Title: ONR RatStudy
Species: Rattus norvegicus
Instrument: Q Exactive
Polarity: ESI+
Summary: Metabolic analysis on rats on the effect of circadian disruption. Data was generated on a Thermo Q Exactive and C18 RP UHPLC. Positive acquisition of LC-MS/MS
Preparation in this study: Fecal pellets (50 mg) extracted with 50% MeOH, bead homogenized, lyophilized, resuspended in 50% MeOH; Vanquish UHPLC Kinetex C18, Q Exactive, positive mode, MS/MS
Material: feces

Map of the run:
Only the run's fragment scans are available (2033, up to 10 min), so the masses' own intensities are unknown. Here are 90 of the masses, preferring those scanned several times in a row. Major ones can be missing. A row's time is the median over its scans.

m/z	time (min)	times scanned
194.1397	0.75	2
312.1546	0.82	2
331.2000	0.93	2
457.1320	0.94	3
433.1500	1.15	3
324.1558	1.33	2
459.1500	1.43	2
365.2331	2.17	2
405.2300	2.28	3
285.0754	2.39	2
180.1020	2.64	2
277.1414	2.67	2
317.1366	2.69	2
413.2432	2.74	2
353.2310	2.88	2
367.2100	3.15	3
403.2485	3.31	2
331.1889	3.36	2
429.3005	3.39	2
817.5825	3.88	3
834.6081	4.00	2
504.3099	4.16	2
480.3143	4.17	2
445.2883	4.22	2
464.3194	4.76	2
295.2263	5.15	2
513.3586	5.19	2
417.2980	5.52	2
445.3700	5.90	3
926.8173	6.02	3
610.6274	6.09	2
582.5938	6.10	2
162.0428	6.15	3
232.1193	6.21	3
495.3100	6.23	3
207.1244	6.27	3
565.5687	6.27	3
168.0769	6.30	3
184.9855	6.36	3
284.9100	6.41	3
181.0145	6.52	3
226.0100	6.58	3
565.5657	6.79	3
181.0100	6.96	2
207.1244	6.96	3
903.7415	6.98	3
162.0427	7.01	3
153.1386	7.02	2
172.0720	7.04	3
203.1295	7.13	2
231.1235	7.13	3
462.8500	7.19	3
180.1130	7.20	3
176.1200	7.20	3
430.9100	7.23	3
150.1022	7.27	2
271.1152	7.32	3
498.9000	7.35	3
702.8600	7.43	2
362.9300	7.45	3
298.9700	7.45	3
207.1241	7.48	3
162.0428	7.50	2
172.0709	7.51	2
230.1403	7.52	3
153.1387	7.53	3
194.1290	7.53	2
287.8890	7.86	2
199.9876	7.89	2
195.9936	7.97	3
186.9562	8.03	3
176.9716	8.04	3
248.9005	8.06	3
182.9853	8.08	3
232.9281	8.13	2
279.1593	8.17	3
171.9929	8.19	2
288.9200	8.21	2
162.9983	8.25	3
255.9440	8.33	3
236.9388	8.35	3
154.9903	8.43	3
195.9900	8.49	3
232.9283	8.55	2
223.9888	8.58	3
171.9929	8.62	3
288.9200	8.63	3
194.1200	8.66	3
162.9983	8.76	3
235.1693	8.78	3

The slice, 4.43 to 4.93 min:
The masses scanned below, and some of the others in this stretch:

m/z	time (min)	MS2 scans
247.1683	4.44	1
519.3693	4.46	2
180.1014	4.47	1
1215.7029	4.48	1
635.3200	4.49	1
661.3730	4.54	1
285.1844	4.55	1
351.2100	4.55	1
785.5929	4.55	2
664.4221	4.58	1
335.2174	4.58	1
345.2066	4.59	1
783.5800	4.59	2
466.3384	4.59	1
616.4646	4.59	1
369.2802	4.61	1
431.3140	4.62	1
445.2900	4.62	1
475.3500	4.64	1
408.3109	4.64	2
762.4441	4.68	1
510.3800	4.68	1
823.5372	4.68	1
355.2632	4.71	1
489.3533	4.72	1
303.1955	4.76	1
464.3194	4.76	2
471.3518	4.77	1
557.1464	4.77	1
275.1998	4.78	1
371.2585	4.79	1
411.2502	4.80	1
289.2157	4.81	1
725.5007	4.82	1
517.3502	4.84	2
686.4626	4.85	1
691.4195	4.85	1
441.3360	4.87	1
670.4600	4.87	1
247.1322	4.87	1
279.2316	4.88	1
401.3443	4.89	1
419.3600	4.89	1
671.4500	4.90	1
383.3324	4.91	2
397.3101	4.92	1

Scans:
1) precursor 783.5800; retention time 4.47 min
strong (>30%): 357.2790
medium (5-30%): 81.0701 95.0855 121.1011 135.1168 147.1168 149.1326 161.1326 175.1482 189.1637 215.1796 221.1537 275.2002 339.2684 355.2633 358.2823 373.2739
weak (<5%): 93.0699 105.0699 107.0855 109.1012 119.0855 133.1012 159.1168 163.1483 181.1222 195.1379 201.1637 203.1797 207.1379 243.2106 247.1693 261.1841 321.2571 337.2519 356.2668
Assigned ions: 357.2790 C24H37O2+, 161.1326 C12H17+, 135.1168 C10H15+, 81.0701 C6H9+. Tentative composition C48H79O8+.
Candidates for C48H78O8 [M+H]+, with the chance of each:
CC(CCC(=O)O)C1CCC2C3C(O)CC4CC(OC(=O)CCC(C)C5CCC6C7C(O)CC8CC(O)CCC8(C)C7CC(O)C56C)CCC4(C)C3CCC12C: 0.08
CC(CCC(=O)OC1CCC2(C)C(C1)CC(O)C1C2CC(O)C2(C)C(C(C)CCC(=O)O)CCC12)C1CCC2C3CCC4CC(O)CCC4(C)C3CC(O)C12C: 0.03
none of these: 0.89

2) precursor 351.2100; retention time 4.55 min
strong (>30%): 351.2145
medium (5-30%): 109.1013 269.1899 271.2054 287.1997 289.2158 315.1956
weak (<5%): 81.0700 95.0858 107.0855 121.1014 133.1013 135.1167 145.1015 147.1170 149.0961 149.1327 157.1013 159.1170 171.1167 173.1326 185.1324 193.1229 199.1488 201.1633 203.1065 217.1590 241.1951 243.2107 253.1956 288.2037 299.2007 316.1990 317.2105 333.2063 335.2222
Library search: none. Candidate ion formulas, none certain: C19H31N2O2S+ 0.12. By mass alone: 149.1327 C11H17+, 133.1013 C10H13+, 109.1013 C8H13+, 107.0855 C8H11+, 95.0858 C7H11+.

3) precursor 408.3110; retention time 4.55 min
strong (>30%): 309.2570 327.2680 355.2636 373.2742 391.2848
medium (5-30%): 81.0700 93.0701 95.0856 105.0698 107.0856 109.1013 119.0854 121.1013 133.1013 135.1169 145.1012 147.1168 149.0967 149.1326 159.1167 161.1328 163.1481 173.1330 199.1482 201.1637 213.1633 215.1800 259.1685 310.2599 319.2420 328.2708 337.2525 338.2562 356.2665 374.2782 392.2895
Fragments: 373.2742 C24H37O3+, 355.2636 C24H35O2+, 327.2680 C23H35O+. Tentatively 12-Ketolithocholic acid, CC(CCC(=O)O)C1CCC2C3CCC4CC(O)CCC4(C)C3CC(=O)C12C (C24H38O4, [M+NH4]+). Likely class: Steroids and steroid derivatives.
Candidates for C24H38O4 [M+NH4]+, with the chance of each:
12-Ketolithocholic acid, CC(CCC(=O)O)C1CCC2C3CCC4CC(O)CCC4(C)C3CC(=O)C12C: 0.57
7beta-Hydroxy-12-oxo-5beta-cholan-24-oic Acid, CC(CCC(=O)O)C1CCC2C3C(O)CC4CCCCC4(C)C3CC(=O)C12C: 0.07
3a,7k-chenodeoxy-cholic-acid, CC(CCC(=O)O)C1CCC2C3C(=O)CC4CC(O)CCC4(C)C3CCC12C: 0.06
none of these: 0.30

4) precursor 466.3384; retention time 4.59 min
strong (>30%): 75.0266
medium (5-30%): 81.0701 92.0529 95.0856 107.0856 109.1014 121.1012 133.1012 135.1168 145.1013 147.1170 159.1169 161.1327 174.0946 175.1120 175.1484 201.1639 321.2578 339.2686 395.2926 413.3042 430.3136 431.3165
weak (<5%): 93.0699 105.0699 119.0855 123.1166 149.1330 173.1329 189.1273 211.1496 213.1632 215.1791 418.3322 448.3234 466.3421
Fragments: 430.3136 C27H44NOS+, 339.2686 C24H35O+, 161.1327 C12H17+, 92.0529 C3H10NS+, 81.0701 C6H9+, 75.0266 C3H7S+. Likely formula C27H47NO3S ([M+H]+, ion C27H48NO3S+). Likely class: Steroids and steroid derivatives.
Candidates for C27H47NO3S [M+H]+, with the chance of each:
CSCCNC(=O)CCC(C)C1CCC2C3CCC4CC(O)CCC4(C)C3CC(O)C12C: 0.16
CSCCNC(=O)CCC(C)C1CCC2C3C(O)CC4CC(O)CCC4(C)C3CCC12C: 0.11
CSCCNC(=O)CCC(C)C1CCC2C3CC(O)C4CC(O)CCC4(C)C3CCC12C (in silico): 0.03
none of these: 0.70

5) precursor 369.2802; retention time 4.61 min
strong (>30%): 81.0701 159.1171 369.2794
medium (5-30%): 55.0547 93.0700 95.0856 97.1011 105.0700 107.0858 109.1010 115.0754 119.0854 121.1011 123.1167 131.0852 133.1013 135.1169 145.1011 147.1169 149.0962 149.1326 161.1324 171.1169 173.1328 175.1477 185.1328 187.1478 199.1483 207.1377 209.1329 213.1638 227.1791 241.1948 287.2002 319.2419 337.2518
Assigned ions: 159.1171 C12H15+, 81.0701 C6H9+. Likely formula C25H40O4 ([M+H-2H2O]+, ion C25H37O2+). Likely class: Steroids and steroid derivatives.

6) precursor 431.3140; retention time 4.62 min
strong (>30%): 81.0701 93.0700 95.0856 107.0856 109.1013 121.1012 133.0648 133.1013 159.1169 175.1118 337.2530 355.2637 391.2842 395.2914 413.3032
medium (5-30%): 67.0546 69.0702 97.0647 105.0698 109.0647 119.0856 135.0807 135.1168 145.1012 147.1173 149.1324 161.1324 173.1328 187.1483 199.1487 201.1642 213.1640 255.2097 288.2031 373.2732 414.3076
Assigned ions: 413.3032 C27H41O3+, 355.2637 C24H35O2+, 337.2530 C24H33O+, 133.0648 C9H9O+. Tentatively CC(CCC(=O)OCCCO)C1CCC2C3C(O)C(O)C4CC(O)CCC4(C)C3CCC12C or a related isomer (C27H46O6, [M+H-2H2O]+). Likely class: Steroids and steroid derivatives.
Candidates for C27H46O6 [M+H-2H2O]+, with the chance of each:
CC(CCC(=O)OCCCO)C1CCC2C3C(O)C(O)C4CC(O)CCC4(C)C3CCC12C: 0.13
none of these: 0.87

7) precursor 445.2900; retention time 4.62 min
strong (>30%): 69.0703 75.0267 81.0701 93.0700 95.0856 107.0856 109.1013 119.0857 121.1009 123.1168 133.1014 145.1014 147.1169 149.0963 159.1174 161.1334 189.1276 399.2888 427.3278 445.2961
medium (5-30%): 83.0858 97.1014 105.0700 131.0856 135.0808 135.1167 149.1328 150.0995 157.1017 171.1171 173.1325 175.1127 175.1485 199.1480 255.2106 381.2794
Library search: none. Candidate ion formulas, none certain: C22H41N2O7+ 0.20. By mass alone: 159.1174 C12H15+, 109.1013 C8H13+, 107.0856 C8H11+, 95.0856 C7H11+, 81.0701 C6H9+.

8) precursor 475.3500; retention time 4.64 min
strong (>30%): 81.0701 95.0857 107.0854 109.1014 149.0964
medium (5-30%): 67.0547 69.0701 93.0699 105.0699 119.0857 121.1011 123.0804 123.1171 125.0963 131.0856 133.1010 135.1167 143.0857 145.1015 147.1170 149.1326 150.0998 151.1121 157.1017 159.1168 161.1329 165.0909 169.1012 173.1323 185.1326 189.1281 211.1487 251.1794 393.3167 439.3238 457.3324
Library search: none. Candidate ion formulas, none certain: C23H47N4O6+ 0.15. By mass alone: 149.0964 C10H13O+, 109.1014 C8H13+, 107.0854 C8H11+, 95.0857 C7H11+, 81.0701 C6H9+.

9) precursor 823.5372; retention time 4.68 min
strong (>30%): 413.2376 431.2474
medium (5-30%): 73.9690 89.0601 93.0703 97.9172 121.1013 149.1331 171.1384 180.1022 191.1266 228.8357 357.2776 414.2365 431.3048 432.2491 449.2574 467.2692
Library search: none. Formula: undetermined. By mass alone: 171.1384 C10H19O2+, 149.1331 C11H17+, 121.1013 C9H13+, 93.0703 C7H9+, 89.0601 C4H9O2+.

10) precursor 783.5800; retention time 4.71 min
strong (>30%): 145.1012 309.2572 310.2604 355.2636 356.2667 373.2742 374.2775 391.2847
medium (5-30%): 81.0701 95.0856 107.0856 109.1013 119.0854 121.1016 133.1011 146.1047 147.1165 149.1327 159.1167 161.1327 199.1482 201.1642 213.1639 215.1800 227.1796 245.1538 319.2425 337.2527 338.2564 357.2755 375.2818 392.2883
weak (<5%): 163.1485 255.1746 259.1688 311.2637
Tentative composition C48H79O8+. A better scan would help confirm this.

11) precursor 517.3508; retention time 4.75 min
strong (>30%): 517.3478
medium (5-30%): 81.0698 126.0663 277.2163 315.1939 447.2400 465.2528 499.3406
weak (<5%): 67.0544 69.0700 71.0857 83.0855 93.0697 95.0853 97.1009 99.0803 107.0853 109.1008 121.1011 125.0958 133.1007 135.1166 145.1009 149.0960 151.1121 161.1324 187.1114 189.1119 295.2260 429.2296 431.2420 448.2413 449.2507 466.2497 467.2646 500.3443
Assigned product ions: 499.3406 C29H48NaO5+, 315.1939 C18H28NaO3+, 277.2163 C18H29O2+, 81.0698 C6H9+. Tentative composition C29H50NaO6+.

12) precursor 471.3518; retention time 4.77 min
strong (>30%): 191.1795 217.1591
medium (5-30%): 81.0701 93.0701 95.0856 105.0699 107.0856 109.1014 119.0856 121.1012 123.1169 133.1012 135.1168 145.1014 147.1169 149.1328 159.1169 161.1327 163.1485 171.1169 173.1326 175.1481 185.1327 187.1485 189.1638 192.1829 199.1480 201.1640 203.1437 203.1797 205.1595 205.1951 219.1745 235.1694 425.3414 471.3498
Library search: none. Candidate ion formulas, none certain: C27H51O4S+ 0.11. By mass alone: 159.1169 C12H15+, 135.1168 C10H15+, 121.1012 C9H13+, 109.1014 C8H13+, 95.0856 C7H11+.

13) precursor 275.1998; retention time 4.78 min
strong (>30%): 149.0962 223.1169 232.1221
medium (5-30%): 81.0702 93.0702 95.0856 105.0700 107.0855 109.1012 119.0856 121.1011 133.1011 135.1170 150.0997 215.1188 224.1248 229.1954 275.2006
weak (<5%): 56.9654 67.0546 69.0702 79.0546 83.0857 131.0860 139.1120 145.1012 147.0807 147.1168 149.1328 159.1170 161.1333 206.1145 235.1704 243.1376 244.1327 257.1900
Peaks explained: 149.0962 C10H13O+, 121.1011 C9H13+, 95.0856 C7H11+. The ion is C18H27O2+.

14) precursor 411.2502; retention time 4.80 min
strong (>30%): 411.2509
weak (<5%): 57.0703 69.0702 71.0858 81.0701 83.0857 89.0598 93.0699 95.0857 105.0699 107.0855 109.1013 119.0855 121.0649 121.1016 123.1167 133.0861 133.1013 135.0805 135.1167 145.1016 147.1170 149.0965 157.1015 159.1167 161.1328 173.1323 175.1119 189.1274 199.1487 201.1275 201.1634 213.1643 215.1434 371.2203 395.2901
Tentative composition C24H36NaO4+. A better scan would help confirm this.

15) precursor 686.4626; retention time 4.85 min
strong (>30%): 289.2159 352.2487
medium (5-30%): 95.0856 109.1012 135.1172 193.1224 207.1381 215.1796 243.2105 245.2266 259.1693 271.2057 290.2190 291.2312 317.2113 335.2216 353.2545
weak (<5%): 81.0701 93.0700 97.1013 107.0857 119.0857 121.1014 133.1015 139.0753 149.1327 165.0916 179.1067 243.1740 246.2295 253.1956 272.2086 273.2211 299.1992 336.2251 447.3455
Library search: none. Candidate ion formulas, none certain: C40H64NO8+ 0.60. The first would be C40H63NO8 as [M+H]+. Assuming C40H64NO8+: fragment formulas: 352.2487 C20H34NO4+, 335.2216 C20H31O4+, 289.2159 C19H29O2+.

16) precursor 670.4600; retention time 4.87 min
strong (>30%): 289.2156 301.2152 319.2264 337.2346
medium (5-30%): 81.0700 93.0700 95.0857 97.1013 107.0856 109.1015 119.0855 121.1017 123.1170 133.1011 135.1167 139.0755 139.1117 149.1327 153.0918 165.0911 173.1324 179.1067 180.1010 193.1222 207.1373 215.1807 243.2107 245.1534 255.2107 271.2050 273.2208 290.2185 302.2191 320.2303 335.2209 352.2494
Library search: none. Formula: undetermined. By mass alone: 173.1324 C13H17+, 135.1167 C10H15+, 133.1011 C10H13+, 107.0856 C8H11+, 81.0700 C6H9+.

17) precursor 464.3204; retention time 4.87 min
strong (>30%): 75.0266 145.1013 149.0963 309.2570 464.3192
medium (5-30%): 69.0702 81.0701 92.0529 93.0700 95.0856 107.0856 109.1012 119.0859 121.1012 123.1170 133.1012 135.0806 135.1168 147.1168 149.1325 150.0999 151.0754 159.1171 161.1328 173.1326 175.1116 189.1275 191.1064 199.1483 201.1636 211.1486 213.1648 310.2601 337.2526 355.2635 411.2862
Peaks explained: 309.2570 C23H33+, 189.1275 C13H17O+, 149.0963 C10H13O+, 145.1013 C11H13+, 92.0529 C3H10NS+, 75.0266 C3H7S+. Likely formula C27H45NO3S ([M+H]+, ion C27H46NO3S+).
Candidates for C27H45NO3S [M+H]+, with the chance of each:
CSCCNC(=O)CCC(C)C1CCC2C3CCC4CC(O)CCC4(C)C3CC(=O)C12C (in silico): 0.22
none of these: 0.78

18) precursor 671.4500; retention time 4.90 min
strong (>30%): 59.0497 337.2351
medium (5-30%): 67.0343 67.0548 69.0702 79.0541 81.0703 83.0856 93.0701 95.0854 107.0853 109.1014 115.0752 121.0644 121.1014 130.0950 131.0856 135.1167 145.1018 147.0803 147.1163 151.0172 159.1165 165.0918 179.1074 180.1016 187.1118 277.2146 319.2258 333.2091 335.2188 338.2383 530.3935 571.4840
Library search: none. Formula: undetermined. By mass alone: 109.1014 C8H13+, 107.0853 C8H11+, 95.0854 C7H11+, 81.0703 C6H9+, 59.0497 C3H7O+.

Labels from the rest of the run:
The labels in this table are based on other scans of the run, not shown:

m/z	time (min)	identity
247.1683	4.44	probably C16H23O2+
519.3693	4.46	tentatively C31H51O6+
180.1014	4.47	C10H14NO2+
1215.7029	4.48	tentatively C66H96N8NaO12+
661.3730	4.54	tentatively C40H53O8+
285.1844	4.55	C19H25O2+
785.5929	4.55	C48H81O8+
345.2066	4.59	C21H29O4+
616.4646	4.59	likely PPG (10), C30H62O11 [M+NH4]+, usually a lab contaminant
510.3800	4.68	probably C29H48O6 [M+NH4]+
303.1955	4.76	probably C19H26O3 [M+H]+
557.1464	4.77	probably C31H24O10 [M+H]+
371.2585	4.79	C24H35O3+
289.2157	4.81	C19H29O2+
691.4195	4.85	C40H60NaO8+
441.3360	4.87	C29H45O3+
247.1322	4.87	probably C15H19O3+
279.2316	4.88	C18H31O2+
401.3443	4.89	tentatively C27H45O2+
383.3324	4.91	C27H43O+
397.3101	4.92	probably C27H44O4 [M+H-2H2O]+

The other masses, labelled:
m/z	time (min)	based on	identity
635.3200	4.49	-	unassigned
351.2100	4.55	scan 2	unassigned
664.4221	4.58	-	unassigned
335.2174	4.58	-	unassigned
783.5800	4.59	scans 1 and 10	tentatively C48H79O8+
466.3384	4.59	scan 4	probably C27H47NO3S [M+H]+
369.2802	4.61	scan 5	probably C25H40O4 [M+H-2H2O]+
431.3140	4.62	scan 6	tentatively CC(CCC(=O)OCCCO)C1CCC2C3C(O)C(O)C4CC(O)CCC4(C)C3CCC12C or an isomer, C27H46O6 [M+H-2H2O]+
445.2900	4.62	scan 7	unassigned
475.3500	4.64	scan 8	unassigned
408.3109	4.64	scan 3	tentatively 12-Ketolithocholic acid, C24H38O4 [M+NH4]+
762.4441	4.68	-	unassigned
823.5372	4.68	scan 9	unassigned
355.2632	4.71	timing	probably [M+H-2H2O]+ of the molecule that gives 408.3109 (tentatively 12-Ketolithocholic acid)
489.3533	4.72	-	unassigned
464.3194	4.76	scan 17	probably C27H45NO3S [M+H]+
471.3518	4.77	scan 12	unassigned
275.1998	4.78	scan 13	probably C18H27O2+
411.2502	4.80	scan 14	tentatively C24H36NaO4+
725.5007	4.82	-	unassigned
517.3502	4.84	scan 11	tentatively C29H50NaO6+
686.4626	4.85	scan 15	unassigned
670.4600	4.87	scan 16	unassigned
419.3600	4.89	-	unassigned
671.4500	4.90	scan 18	unassigned

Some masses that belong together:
- At 4.64 min, 2 masses probably come from one molecule, tentatively 12-Ketolithocholic acid (C24H38O4): 408.3109 [M+NH4]+ and 355.2632 [M+H-2H2O]+.